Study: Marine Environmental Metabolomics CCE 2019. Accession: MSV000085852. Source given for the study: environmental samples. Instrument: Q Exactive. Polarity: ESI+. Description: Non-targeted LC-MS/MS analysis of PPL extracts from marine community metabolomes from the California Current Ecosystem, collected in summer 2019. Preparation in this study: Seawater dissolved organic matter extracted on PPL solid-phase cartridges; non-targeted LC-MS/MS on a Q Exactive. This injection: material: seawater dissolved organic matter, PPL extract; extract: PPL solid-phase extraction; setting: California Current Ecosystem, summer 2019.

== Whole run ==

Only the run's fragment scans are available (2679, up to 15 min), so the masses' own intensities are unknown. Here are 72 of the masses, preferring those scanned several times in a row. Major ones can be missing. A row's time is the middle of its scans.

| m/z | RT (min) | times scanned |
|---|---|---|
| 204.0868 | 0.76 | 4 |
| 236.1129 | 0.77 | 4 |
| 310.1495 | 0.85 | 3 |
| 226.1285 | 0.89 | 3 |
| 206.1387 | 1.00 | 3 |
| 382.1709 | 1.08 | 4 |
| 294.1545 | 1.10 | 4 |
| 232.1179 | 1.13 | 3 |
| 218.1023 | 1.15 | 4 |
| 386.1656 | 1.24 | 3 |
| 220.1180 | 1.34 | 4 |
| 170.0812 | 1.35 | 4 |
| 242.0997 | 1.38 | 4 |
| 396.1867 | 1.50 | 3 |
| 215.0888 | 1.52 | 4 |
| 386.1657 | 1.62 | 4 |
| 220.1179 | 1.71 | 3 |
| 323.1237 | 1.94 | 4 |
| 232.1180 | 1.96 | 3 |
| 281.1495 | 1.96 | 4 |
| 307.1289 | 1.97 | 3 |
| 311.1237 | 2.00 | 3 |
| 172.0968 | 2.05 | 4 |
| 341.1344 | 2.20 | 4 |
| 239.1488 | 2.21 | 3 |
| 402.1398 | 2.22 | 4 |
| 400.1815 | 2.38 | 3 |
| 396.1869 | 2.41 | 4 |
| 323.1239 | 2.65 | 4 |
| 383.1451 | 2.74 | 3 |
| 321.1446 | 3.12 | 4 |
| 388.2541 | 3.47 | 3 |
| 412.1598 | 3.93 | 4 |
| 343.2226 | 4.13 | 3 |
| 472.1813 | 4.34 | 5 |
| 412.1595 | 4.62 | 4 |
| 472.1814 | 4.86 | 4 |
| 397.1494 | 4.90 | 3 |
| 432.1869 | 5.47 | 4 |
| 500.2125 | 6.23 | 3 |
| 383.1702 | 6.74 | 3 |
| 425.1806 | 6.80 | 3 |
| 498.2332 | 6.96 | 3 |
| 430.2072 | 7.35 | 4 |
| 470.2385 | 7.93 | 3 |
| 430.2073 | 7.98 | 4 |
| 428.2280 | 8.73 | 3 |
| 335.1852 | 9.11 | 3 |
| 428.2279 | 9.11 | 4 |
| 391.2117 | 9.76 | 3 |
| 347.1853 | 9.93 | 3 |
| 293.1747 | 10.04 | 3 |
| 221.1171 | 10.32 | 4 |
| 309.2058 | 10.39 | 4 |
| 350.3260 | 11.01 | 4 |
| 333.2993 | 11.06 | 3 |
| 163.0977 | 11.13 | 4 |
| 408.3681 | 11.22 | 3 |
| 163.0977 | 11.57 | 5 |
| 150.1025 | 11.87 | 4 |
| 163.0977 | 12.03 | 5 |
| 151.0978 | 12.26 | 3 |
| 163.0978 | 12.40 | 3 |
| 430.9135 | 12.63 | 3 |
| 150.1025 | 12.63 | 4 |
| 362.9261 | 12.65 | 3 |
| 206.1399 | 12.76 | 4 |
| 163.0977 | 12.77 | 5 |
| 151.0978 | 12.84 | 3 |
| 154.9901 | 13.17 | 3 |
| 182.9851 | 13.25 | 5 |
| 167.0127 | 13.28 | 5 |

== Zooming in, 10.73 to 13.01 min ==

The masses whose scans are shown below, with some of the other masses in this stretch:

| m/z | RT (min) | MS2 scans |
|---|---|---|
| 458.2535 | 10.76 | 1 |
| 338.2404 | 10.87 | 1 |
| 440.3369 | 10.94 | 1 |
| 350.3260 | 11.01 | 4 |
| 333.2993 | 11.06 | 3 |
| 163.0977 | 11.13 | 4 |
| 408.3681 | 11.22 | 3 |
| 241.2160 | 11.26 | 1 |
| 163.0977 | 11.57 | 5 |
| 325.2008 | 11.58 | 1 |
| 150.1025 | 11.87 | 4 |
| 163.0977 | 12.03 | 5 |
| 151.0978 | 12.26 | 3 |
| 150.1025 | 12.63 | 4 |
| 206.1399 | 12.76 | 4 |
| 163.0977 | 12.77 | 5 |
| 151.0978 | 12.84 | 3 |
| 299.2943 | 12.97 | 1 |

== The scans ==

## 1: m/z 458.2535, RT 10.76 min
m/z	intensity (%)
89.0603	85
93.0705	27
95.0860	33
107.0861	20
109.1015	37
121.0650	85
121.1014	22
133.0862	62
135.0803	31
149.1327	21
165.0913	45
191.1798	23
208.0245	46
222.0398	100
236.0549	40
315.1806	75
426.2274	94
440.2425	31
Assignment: Tentative composition C26H36NO6+. Confidence 0.75.
Annotated peaks:
  315.1806: C16H27O6+
  222.0398: C10H8NO5+
  208.0245: C9H6NO5+
  191.1798: C14H23+
  165.0913: C10H13O2+
  149.1327: C11H17+
  135.0803: C9H11O+
  121.1014: C9H13+
  121.0650: C8H9O+
  109.1015: C8H13+
  107.0861: C8H11+
  95.0860: C7H11+
  93.0705: C7H9+

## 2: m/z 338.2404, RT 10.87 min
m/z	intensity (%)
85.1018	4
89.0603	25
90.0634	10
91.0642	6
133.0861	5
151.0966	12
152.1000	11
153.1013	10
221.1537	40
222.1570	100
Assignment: Tentative composition C20H33O4+. What was isolated is the M+1 isotope of that ion.

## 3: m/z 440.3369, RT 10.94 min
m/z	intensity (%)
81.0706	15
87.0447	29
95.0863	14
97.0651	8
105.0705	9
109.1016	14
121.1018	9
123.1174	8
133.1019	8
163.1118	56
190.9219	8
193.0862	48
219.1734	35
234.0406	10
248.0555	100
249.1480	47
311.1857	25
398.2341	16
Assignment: Tentative composition C25H46NO5+.

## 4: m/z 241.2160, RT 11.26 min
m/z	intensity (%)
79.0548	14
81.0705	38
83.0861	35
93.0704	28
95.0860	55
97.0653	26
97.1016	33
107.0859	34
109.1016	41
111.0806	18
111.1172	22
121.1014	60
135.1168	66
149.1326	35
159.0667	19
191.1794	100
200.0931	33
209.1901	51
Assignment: Ion C15H29O2+, likely [M+H]+ of C15H28O2; structure open. Confidence 0.74. Class: Fatty Acyls.
Annotated peaks:
  209.1901: C14H25O+
  191.1794: C14H23+
  121.1014: C9H13+
  111.1172: C8H15+
  111.0806: C7H11O+
  109.1016: C8H13+
  107.0859: C8H11+
  97.1016: C7H13+
  97.0653: C6H9O+
  95.0860: C7H11+
  93.0704: C7H9+
  83.0861: C6H11+
  81.0705: C6H9+
  79.0548: C6H7+

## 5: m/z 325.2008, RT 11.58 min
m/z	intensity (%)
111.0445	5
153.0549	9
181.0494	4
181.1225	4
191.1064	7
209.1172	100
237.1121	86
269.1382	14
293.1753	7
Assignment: Ion C18H29O5+, likely [M+H]+ of C18H28O5; structure open. Confidence 0.83.
Annotated peaks:
  293.1753: C17H25O4+
  269.1382: C14H21O5+
  237.1121: C13H17O4+
  209.1172: C12H17O3+
  191.1064: C12H15O2+
  181.1225: C11H17O2+
  181.0494: C9H9O4+
  153.0549: C8H9O3+
  111.0445: C6H7O2+

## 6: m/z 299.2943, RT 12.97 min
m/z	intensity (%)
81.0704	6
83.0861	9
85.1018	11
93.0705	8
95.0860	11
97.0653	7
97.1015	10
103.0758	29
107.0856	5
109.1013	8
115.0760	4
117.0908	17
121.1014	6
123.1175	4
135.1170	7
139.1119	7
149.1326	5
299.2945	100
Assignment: [M+H]+ of C19H38O2; a weak lead is Methyl stearate, CCCCCCCCCCCCCCCCCC(=O)OC or something close to it. Confidence 0.50. Class: Fatty Acyls.
Candidates for C19H38O2 [M+H]+, with the chance of each:
  Methyl stearate, CCCCCCCCCCCCCCCCCC(=O)OC 0.44
  something else 0.56
Annotated peaks:
  299.2945: precursor
  149.1326: C11H17+
  139.1119: C9H15O+
  135.1170: C10H15+
  123.1175: C9H15+
  121.1014: C9H13+
  117.0908: C6H13O2+
  115.0760: C6H11O2+
  109.1013: C8H13+
  107.0856: C8H11+
  103.0758: C5H11O2+
  97.1015: C7H13+
  97.0653: C6H9O+
  95.0860: C7H11+
  93.0705: C7H9+
  85.1018: C6H13+
  83.0861: C6H11+
  81.0704: C6H9+

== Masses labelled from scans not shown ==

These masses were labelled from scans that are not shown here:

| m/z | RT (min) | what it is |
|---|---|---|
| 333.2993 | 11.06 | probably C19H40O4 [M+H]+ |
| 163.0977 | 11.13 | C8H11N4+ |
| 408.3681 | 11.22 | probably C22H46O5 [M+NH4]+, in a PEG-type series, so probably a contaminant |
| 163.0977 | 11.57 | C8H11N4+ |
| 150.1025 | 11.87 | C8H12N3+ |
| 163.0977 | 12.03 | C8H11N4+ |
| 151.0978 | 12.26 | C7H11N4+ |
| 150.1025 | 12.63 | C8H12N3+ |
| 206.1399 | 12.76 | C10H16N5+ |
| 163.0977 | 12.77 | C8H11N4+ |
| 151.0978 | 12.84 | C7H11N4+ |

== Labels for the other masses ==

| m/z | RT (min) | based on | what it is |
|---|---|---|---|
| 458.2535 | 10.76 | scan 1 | tentatively C26H36NO6+ |
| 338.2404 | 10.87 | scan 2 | perhaps an isotope peak of C20H33O4+ |
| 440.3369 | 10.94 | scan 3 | tentatively C25H46NO5+ |
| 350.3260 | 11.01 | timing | probably [M+NH4]+ of the molecule that gives 333.2993 (C19H40O4) |
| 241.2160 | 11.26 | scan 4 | probably C15H28O2 [M+H]+ |
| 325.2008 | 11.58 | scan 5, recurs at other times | probably C18H28O5 [M+H]+ (perhaps background, or a peak's tail) |
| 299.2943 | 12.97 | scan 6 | tentatively Methyl stearate or an isomer, C19H38O2 [M+H]+ |

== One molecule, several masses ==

- At 11.06 min, 2 masses probably come from one molecule, C19H40O4: 333.2993 [M+H]+ and 350.3260 [M+NH4]+.